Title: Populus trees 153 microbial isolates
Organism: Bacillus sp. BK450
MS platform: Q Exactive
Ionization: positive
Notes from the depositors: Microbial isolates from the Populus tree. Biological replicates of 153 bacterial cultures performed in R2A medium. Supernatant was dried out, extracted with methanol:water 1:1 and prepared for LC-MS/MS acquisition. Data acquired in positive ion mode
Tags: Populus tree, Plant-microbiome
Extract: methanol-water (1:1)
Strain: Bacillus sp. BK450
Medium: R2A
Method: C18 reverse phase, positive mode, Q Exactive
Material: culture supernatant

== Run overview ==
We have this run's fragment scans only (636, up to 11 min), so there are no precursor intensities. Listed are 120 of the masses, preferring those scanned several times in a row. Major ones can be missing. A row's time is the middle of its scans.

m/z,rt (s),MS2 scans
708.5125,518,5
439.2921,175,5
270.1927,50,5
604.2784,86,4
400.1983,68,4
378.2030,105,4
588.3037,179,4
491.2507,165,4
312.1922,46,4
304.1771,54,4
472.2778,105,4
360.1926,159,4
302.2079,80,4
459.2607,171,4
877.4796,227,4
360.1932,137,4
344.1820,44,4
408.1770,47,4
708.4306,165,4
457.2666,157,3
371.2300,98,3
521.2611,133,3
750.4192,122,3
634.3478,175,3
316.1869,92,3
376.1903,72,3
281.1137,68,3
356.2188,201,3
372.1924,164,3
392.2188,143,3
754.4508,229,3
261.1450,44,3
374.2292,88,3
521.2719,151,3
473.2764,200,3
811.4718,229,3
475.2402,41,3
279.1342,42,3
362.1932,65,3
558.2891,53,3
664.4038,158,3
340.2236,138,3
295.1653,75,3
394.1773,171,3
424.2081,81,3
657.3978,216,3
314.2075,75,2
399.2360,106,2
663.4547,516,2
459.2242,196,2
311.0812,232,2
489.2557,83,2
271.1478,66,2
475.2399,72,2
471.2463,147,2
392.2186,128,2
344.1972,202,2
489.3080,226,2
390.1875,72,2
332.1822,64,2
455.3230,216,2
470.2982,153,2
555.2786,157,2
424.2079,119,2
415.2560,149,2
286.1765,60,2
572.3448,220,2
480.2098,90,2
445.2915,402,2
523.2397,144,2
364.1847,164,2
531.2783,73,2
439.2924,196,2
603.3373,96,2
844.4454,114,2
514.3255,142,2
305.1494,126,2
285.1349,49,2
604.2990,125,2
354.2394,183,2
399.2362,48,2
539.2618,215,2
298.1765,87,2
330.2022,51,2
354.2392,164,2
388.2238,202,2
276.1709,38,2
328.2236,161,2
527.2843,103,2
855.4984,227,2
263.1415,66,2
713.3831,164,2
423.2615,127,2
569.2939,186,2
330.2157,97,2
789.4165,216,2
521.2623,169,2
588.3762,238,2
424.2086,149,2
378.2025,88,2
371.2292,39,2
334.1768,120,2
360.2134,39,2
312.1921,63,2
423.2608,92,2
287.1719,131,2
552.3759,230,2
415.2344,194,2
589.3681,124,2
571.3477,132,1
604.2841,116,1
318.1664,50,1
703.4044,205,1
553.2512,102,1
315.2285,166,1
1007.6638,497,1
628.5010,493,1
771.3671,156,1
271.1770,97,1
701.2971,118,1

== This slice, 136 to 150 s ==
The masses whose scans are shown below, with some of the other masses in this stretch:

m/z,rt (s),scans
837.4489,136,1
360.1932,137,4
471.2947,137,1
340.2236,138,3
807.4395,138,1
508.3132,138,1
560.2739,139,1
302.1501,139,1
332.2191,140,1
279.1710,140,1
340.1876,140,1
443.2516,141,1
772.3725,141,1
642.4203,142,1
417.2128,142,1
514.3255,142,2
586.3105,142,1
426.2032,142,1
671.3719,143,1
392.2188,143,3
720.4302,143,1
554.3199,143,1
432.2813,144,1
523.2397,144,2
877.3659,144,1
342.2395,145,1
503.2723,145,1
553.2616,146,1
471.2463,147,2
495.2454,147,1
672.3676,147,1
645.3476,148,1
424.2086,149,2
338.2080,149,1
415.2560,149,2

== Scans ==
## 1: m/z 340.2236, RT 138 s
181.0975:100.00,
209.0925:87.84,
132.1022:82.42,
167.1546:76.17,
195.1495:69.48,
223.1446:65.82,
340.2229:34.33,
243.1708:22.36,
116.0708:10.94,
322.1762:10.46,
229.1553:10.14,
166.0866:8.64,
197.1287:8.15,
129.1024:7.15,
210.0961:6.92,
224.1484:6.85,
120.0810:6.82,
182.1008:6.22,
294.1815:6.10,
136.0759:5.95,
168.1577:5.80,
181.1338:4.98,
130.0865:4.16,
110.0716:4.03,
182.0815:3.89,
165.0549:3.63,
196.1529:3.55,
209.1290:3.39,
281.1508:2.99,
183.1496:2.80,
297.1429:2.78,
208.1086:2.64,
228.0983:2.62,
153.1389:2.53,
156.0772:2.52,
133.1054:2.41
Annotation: Likely formula C17H29N3O4 ([M+H]+, ion C17H30N3O4+).
Peak formulas, by exact mass: 110.0716 = C5H8N3+; 116.0708 = C5H10NO2+; 120.0810 = C8H10N+; 130.0865 = C6H12NO2+; 132.1022 = C6H14NO2+; 136.0759 = C8H10NO+; 166.0866 = C9H12NO2+ (C8H18N2O2 lost); 167.1546 = C10H19N2+ (C7H11NO4 lost); 181.0975 = C9H13N2O2+ (C8H17NO2 lost); 181.1338 = C10H17N2O+ (C7H13NO3 lost); 195.1495 = C11H19N2O+ (C6H11NO3 lost); 197.1287 = C10H17N2O2+ (C7H13NO2 lost); 209.0925 = C10H13N2O3+ (C7H17NO lost); 223.1446 = C12H19N2O2+ (C5H11NO2 lost); 229.1553 = C11H21N2O3+ (C6H9NO lost); 243.1708 = C12H23N2O3+ (C5H7NO lost); 294.1815 = C15H24N3O3+ (C2H6O lost); 340.2229 = precursor

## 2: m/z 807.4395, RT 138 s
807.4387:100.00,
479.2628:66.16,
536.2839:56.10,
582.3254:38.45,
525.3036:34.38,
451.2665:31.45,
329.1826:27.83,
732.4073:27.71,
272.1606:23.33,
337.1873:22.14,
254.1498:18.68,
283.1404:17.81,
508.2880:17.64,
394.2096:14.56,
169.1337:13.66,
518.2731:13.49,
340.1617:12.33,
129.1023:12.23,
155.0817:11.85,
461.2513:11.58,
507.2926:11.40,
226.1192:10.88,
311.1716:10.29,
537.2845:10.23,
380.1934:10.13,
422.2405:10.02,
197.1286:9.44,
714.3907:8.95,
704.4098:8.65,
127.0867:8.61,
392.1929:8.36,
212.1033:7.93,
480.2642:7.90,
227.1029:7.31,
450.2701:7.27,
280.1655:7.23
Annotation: Losses from the precursor: C2H5NO2 to 732.4073. Fragments with one fitting formula: 169.1337 C9H17N2O+, 155.0817 C7H11N2O2+, 127.0867 C6H11N2O+.

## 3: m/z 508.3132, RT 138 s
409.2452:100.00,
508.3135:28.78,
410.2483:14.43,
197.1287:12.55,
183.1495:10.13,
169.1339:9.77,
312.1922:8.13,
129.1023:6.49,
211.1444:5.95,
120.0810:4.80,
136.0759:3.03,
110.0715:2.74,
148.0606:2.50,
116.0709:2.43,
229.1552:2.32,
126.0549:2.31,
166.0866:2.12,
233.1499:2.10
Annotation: Likely formula C25H41N5O6 ([M+H]+, ion C25H42N5O6+). Class: Polypeptides.
Peak formulas, by exact mass: 120.0810 = C8H10N+; 169.1339 = C9H17N2O+; 183.1495 = C10H19N2O+; 197.1287 = C10H17N2O2+; 211.1444 = C11H19N2O2+; 312.1922 = C15H26N3O4+ (C10H16N2O2 lost); 409.2452 = C20H33N4O5+ (C5H9NO lost); 508.3135 = precursor

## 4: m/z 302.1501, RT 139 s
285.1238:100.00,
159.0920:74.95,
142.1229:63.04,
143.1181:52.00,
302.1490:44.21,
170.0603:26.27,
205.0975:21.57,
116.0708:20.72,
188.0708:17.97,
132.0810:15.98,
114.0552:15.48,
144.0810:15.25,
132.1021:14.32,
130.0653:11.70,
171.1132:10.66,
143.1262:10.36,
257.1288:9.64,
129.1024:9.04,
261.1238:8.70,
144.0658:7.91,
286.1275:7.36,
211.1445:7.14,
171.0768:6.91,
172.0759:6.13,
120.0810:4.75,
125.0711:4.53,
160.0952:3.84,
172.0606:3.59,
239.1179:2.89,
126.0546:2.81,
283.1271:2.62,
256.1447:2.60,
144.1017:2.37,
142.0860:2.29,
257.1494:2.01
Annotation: [M+H]+ of C16H19N3O3; a weak lead is trp-pro, NC(Cc1c[nH]c2ccccc12)C(=O)N1CCCC1C(=O)O or something close to it. Class: Carboxylic acids and derivatives.
Peak formulas, by exact mass: 114.0552 = C5H8NO2+ (C11H12N2O lost); 116.0708 = C5H10NO2+ (C11H10N2O lost); 120.0810 = C8H10N+ (C8H10N2O3 lost); 125.0711 = C6H9N2O+ (C10H11NO2 lost); 130.0653 = C9H8N+ (C7H12N2O3 lost); 132.0810 = C9H10N+ (C7H10N2O3 lost); 132.1021 = C6H14NO2+ (C10H6N2O lost); 142.1229 = C8H16NO+ (C8H4N2O2 lost); 143.1181 = C7H15N2O+ (C9H5NO2 lost); 144.0658 = C6H10NO3+ (C10H10N2 lost); 144.0810 = C10H10N+ (C6H10N2O3 lost); 159.0920 = C10H11N2+ (C6H9NO3 lost); 170.0603 = C11H8NO+ (C5H12N2O2 lost); 171.0768 = C7H11N2O3+ (C9H9N lost); 171.1132 = C8H15N2O2+ (C8H5NO lost); 172.0759 = C11H10NO+ (C5H10N2O2 lost); 188.0708 = C11H10NO2+ (C5H10N2O lost); 205.0975 = C11H13N2O2+ (C5H7NO lost); 257.1288 = C15H17N2O2+ (CH3NO lost); 261.1238 = C14H17N2O3+ (C2H3N lost); 285.1238 = C16H17N2O3+ (NH3 lost); 302.1490 = precursor

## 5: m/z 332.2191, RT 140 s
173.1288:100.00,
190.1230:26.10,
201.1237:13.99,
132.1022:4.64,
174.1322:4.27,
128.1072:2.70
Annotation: Likely formula C15H29N3O5 ([M+H]+, ion C15H30N3O5+). Class: Carboxylic acids and derivatives.
Chance of each structure for C15H29N3O5 [M+H]+: Ser-Leu-Leu, CC(C)CC(NC(=O)C(CC(C)C)NC(=O)C(N)CO)C(=O)O (23%); Ser-Leu-Ile, CCC(C)C(NC(=O)C(CC(C)C)NC(=O)C(N)CO)C(=O)O (9%); Ser-Ile-Leu, CCC(C)C(NC(=O)C(N)CO)C(=O)NC(CC(C)C)C(=O)O (7%); Ser-Ile-Ile, CCC(C)C(NC(=O)C(NC(=O)C(N)CO)C(C)CC)C(=O)O (5%); other (56%)
Peak formulas, by exact mass: 132.1022 = C6H14NO2+; 173.1288 = C8H17N2O2+ (C7H13NO3 lost); 190.1230 = C12H16NO+; 201.1237 = C9H17N2O3+ (C6H13NO2 lost)

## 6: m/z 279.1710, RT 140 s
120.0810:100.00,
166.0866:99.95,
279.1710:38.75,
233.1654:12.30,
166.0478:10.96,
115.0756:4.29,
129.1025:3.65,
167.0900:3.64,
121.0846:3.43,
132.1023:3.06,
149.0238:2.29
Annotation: Ion formula C15H23N2O3+; adduct and structure open. Class: Carboxylic acids and derivatives. Possibly formed in the source.
Peak formulas, by exact mass: 115.0756 = C6H11O2+ (C9H12N2O lost); 120.0810 = C8H10N+ (C7H13NO3 lost); 166.0866 = C9H12NO2+ (C6H11NO lost); 233.1654 = C14H21N2O+ (CH2O2 lost); 279.1710 = precursor

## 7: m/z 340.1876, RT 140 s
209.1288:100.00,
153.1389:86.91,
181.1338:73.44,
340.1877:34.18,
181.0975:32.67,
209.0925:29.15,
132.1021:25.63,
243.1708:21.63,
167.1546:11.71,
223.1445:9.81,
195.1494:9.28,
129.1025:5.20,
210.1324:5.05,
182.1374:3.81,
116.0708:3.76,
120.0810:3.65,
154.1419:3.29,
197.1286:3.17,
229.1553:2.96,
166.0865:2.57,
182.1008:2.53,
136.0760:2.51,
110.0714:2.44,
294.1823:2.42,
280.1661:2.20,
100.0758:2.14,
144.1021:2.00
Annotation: Likely formula C16H25N3O5 ([M+H]+, ion C16H26N3O5+).
Peak formulas, by exact mass: 132.1021 = C6H14NO2+; 153.1389 = C9H17N2+ (C7H9NO5 lost); 167.1546 = C10H19N2+ (C6H7NO5 lost); 181.0975 = C9H13N2O2+ (C7H13NO3 lost); 181.1338 = C10H17N2O+ (C6H9NO4 lost); 195.1494 = C11H19N2O+ (C5H7NO4 lost); 209.0925 = C10H13N2O3+ (C6H13NO2 lost); 209.1288 = C11H17N2O2+ (C5H9NO3 lost); 223.1445 = C12H19N2O2+ (C4H7NO3 lost); 243.1708 = C12H23N2O3+ (C4H3NO2 lost); 340.1877 = precursor

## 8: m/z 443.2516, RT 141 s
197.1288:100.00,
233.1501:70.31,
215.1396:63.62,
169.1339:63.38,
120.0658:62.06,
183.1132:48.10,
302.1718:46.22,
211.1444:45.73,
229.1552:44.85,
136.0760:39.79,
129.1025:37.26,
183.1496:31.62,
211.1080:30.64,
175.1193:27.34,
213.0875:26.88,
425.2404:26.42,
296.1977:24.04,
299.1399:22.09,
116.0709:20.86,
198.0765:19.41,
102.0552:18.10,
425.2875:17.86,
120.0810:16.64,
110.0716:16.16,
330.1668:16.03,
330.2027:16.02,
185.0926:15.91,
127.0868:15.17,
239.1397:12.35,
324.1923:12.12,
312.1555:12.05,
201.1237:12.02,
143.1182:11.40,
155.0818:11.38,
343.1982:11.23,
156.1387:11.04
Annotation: Likely formula C20H34N4O7 ([M+H]+, ion C20H35N4O7+).
Peak formulas, by exact mass: 102.0552 = C4H8NO2+; 110.0716 = C5H8N3+; 116.0709 = C5H10NO2+; 120.0658 = C4H10NO3+; 120.0810 = C8H10N+; 127.0868 = C6H11N2O+; 136.0760 = C8H10NO+; 143.1182 = C7H15N2O+; 155.0818 = C7H11N2O2+; 156.1387 = C9H18NO+; 169.1339 = C9H17N2O+; 175.1193 = C6H15N4O2+; 183.1132 = C9H15N2O2+; 183.1496 = C10H19N2O+; 185.0926 = C8H13N2O3+; 197.1288 = C10H17N2O2+; 198.0765 = C9H12NO4+; 201.1237 = C9H17N2O3+; 211.1080 = C10H15N2O3+; 211.1444 = C11H19N2O2+; 213.0875 = C9H13N2O4+; 215.1396 = C10H19N2O3+; 229.1552 = C11H21N2O3+; 233.1501 = C10H21N2O4+; 239.1397 = C12H19N2O3+; 296.1977 = C15H26N3O3+ (C5H9NO4 lost); 299.1399 = C17H19N2O3+; 302.1718 = C13H24N3O5+ (C7H11NO2 lost); 312.1555 = C14H22N3O5+ (C6H13NO2 lost); 324.1923 = C16H26N3O4+ (C4H9NO3 lost); 330.1668 = C14H24N3O6+ (C6H11NO lost); 330.2027 = C15H28N3O5+ (C5H7NO2 lost); 343.1982 = C15H27N4O5+ (C5H8O2 lost); 425.2404 = C20H33N4O6+ (H2O lost)

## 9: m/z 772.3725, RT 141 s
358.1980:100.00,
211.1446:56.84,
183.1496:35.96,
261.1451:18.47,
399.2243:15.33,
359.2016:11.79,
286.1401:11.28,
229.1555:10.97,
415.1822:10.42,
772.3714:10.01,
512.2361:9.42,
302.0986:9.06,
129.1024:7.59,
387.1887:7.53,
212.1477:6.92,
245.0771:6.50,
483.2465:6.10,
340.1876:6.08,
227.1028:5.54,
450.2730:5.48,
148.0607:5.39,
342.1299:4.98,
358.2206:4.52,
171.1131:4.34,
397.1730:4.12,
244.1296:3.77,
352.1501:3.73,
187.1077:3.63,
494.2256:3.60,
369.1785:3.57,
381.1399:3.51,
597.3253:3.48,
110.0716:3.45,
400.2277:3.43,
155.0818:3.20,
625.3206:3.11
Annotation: Likely formula C33H53N7O14 ([M+H]+, ion C33H54N7O14+).
Peak formulas, by exact mass: 148.0607 = C5H10NO4+; 171.1131 = C8H15N2O2+; 183.1496 = C10H19N2O+; 211.1446 = C11H19N2O2+; 227.1028 = C10H15N2O4+; 229.1555 = C11H21N2O3+; 245.0771 = C9H13N2O6+; 261.1451 = C11H21N2O5+; 286.1401 = C12H20N3O5+; 302.0986 = C11H16N3O7+; 342.1299 = C14H20N3O7+; 358.2206 = C14H28N7O4+; 387.1887 = C16H27N4O7+; 397.1730 = C17H25N4O7+; 483.2465 = C22H35N4O8+; 772.3714 = precursor

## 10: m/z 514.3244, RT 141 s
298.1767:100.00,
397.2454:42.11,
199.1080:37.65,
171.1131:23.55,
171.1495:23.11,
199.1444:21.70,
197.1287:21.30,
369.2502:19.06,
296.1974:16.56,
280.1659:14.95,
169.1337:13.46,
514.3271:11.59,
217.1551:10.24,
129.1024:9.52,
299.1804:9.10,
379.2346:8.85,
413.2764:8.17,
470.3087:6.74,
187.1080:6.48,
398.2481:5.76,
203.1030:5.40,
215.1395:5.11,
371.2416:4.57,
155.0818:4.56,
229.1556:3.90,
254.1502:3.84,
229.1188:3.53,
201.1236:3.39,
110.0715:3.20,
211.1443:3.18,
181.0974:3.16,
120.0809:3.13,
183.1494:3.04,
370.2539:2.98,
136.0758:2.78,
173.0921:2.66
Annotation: Likely formula C24H43N5O7 ([M+H]+, ion C24H44N5O7+).
Chance of each structure for C24H43N5O7 [M+H]+: CC(C)C(NC(=O)C(NC(=O)C(NC(=O)C1CCCN1C(=O)C(N)C(C)O)C(C)C)C(C)C)C(=O)O (in silico) (11%); other (89%)
Peak formulas, by exact mass: 155.0818 = C7H11N2O2+; 169.1337 = C9H17N2O+; 171.1131 = C8H15N2O2+; 171.1495 = C9H19N2O+; 187.1080 = C8H15N2O3+; 197.1287 = C10H17N2O2+; 199.1080 = C9H15N2O3+; 199.1444 = C10H19N2O2+; 203.1030 = C8H15N2O4+; 215.1395 = C10H19N2O3+; 217.1551 = C10H21N2O3+; 280.1659 = C14H22N3O3+; 296.1974 = C15H26N3O3+; 298.1767 = C14H24N3O4+; 369.2502 = C18H33N4O4+ (C6H11NO3 lost); 379.2346 = C19H31N4O4+ (C5H13NO3 lost); 397.2454 = C19H33N4O5+ (C5H11NO2 lost); 413.2764 = C20H37N4O5+ (C4H7NO2 lost); 514.3271 = precursor

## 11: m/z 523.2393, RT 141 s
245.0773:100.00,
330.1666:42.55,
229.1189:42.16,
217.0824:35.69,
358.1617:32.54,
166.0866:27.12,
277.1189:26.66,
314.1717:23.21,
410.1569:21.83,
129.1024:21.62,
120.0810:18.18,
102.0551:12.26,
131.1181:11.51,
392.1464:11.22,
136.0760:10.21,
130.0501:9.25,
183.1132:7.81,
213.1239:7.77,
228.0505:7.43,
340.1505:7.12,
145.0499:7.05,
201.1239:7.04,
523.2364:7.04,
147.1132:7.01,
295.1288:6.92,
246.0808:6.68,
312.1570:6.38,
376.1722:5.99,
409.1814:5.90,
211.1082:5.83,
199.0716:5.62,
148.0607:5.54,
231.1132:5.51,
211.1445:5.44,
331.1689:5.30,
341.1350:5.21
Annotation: Likely formula C24H34N4O9 ([M+H]+, ion C24H35N4O9+).
Peak formulas, by exact mass: 102.0551 = C4H8NO2+; 120.0810 = C8H10N+; 130.0501 = C5H8NO3+; 131.1181 = C6H15N2O+; 136.0760 = C8H10NO+; 145.0499 = C6H9O4+; 147.1132 = C6H15N2O2+; 148.0607 = C5H10NO4+; 166.0866 = C9H12NO2+; 183.1132 = C9H15N2O2+; 199.0716 = C8H11N2O4+; 201.1239 = C9H17N2O3+; 211.1082 = C10H15N2O3+; 211.1445 = C11H19N2O2+; 213.1239 = C10H17N2O3+; 217.0824 = C8H13N2O5+; 228.0505 = C9H10NO6+; 229.1189 = C10H17N2O4+; 231.1132 = C13H15N2O2+; 245.0773 = C9H13N2O6+; 277.1189 = C14H17N2O4+; 295.1288 = C14H19N2O5+; 314.1717 = C14H24N3O5+; 330.1666 = C14H24N3O6+ (C10H11NO3 lost); 340.1505 = C15H22N3O6+ (C9H13NO3 lost); 341.1350 = C15H21N2O7+ (C9H14N2O2 lost); 358.1617 = C15H24N3O7+ (C9H11NO2 lost); 376.1722 = C15H26N3O8+ (C9H9NO lost); 392.1464 = C18H22N3O7+ (C6H13NO2 lost); 410.1569 = C18H24N3O8+ (C6H11NO lost); 523.2364 = precursor

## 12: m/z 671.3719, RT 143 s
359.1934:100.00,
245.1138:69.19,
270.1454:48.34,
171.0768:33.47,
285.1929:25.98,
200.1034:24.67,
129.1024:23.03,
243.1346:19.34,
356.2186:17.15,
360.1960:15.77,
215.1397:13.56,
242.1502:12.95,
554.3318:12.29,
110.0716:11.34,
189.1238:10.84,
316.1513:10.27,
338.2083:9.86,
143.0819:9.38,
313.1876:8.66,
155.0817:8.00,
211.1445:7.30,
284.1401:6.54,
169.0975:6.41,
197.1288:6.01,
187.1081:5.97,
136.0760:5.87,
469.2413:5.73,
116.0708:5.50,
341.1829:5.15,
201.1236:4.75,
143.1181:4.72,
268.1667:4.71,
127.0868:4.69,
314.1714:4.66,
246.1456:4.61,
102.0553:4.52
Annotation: Fragments with one fitting formula: 171.0768 C7H11N2O3+, 169.0975 C8H13N2O2+, 155.0817 C7H11N2O2+, 143.0819 C6H11N2O2+, 136.0760 C8H10NO+, 116.0708 C5H10NO2+, 110.0716 C5H8N3+.

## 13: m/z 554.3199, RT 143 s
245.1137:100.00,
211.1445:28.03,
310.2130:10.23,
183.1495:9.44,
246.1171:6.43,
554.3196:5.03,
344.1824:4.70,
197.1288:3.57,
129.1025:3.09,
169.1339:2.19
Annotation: Likely formula C26H43N5O8 ([M+H]+, ion C26H44N5O8+).
Chance of each structure for C26H43N5O8 [M+H]+: CC(C)CC(N)C(=O)N1CCCC1C(=O)NC(C(=O)N1CCCC1C(=O)NC(CCC(=O)O)C(=O)O)C(C)C (in silico) (9%); CCC(C)C(N)C(=O)N1CCCC1C(=O)NC(C(=O)N1CCCC1C(=O)NC(CCC(=O)O)C(=O)O)C(C)C (in silico) (3%); other (88%)
Peak formulas, by exact mass: 183.1495 = C10H19N2O+; 211.1445 = C11H19N2O2+; 245.1137 = C10H17N2O5+; 310.2130 = C16H28N3O3+; 344.1824 = C15H26N3O6+; 554.3196 = precursor

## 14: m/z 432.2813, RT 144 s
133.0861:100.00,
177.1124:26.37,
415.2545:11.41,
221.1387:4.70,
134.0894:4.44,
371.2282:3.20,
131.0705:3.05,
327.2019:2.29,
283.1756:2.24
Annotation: Best structure, with high confidence: Nonaethylene glycol, OCCOCCOCCOCCOCCOCCOCCOCCOCCO (C18H38O10, [M+NH4]+). Class: Organooxygen compounds.
Chance of each structure for C18H38O10 [M+NH4]+: Nonaethylene glycol, OCCOCCOCCOCCOCCOCCOCCOCCOCCO (92%); other (8%)
Peak formulas, by exact mass: 133.0861 = C6H13O3+ from *CCOCCOCCO; 177.1124 = C8H17O4+ from *CCOCCOCCOCCO; 221.1387 = C10H21O5+ from *CCOCCOCCOCCOCCO; 415.2545 = C18H39O10+ (NH3 lost)

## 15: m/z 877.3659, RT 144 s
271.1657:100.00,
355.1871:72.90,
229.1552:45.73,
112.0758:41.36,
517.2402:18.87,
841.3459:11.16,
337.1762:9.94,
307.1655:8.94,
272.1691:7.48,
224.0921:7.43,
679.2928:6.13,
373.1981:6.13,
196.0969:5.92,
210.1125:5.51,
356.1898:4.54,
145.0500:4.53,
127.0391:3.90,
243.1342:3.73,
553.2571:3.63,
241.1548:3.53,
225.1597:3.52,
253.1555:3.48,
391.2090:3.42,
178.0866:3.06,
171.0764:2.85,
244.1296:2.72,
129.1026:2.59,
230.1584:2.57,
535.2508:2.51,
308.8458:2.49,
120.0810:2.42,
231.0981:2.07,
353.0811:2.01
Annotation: Losses from the precursor: 2 H2O to 841.3459. Fragments with one fitting formula: 112.0758 C6H10NO+.

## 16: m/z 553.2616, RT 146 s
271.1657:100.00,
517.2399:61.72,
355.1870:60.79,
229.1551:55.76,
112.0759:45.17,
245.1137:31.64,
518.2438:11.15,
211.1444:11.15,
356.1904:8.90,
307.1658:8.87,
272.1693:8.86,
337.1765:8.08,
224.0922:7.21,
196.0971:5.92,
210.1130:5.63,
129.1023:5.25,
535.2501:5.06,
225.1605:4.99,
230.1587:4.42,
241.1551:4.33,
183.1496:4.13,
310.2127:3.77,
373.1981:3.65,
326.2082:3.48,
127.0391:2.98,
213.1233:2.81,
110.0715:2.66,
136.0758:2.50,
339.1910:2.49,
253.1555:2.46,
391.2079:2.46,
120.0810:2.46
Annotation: Losses from the precursor: 2 H2O to 517.2399, C12H20O10 to 229.1551. Fragments with one fitting formula: 112.0759 C6H10NO+.

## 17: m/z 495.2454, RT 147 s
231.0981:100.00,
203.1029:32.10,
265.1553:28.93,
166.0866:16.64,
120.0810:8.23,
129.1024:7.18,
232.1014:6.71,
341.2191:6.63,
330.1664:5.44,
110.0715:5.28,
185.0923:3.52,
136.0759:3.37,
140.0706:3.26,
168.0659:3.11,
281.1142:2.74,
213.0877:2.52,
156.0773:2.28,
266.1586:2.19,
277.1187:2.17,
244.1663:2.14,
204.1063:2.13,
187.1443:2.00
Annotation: Likely formula C23H34N4O8 ([M+H]+, ion C23H35N4O8+).
Chance of each structure for C23H34N4O8 [M+H]+: CC(C)C(NC(=O)C(CCC(=O)O)NC(=O)C(N)C(C)O)C(=O)NC(Cc1ccccc1)C(=O)O (in silico) (17%); other (83%)
Peak formulas, by exact mass: 110.0715 = C5H8N3+; 120.0810 = C8H10N+; 166.0866 = C9H12NO2+; 203.1029 = C8H15N2O4+; 231.0981 = C9H15N2O5+; 265.1553 = C14H21N2O3+; 330.1664 = C14H24N3O6+ (C9H11NO2 lost); 341.2191 = C16H29N4O4+ (C7H6O4 lost)

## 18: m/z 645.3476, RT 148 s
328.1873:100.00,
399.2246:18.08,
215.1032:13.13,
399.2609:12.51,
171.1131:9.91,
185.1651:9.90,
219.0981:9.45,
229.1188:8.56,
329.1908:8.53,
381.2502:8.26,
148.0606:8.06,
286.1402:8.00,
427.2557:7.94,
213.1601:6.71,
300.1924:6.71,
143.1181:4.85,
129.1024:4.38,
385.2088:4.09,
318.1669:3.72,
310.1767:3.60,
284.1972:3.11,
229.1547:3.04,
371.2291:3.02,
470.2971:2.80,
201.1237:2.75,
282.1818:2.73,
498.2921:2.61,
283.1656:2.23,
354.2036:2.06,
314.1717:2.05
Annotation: Fragments with one fitting formula: 171.1131 C8H15N2O2+, 148.0606 C5H10NO4+.

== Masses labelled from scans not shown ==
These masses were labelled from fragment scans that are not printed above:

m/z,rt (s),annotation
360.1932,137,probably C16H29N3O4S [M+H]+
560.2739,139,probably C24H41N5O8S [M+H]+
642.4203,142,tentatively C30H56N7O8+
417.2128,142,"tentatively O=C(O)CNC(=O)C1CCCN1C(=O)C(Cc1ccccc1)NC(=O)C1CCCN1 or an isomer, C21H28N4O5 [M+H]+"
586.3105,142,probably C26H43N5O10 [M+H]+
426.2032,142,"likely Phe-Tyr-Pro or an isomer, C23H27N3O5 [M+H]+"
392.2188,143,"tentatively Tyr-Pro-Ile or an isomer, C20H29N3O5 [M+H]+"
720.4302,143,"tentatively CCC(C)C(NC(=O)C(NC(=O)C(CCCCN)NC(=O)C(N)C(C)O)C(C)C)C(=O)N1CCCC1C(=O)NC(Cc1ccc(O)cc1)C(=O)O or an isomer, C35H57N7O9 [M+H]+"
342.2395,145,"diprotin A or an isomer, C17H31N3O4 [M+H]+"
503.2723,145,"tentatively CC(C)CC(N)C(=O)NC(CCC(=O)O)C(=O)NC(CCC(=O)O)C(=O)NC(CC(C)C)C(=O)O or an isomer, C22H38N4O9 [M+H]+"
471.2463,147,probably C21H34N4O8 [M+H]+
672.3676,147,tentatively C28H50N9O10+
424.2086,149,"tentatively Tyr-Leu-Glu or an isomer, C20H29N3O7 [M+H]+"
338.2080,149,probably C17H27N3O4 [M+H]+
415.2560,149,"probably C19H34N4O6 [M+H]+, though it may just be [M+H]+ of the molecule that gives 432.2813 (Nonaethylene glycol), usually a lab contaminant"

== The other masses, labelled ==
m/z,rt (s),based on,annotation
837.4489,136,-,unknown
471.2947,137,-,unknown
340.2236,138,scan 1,probably C17H29N3O4 [M+H]+
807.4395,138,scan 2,unknown
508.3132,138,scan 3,probably C25H41N5O6 [M+H]+
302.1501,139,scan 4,"tentatively trp-pro or an isomer, C16H19N3O3 [M+H]+"
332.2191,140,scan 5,probably C15H29N3O5 [M+H]+
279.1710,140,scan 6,C15H23N2O3+
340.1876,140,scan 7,probably C16H25N3O5 [M+H]+
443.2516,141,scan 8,probably C20H34N4O7 [M+H]+
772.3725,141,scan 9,probably C33H53N7O14 [M+H]+
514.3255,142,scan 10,probably C24H43N5O7 [M+H]+
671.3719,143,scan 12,unknown
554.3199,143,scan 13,probably C26H43N5O8 [M+H]+
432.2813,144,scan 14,"Nonaethylene glycol, C18H38O10 [M+NH4]+, usually a lab contaminant"
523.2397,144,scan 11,probably C24H34N4O9 [M+H]+
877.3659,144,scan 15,unknown
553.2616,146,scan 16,unknown
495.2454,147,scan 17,probably C23H34N4O8 [M+H]+
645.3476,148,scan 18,unknown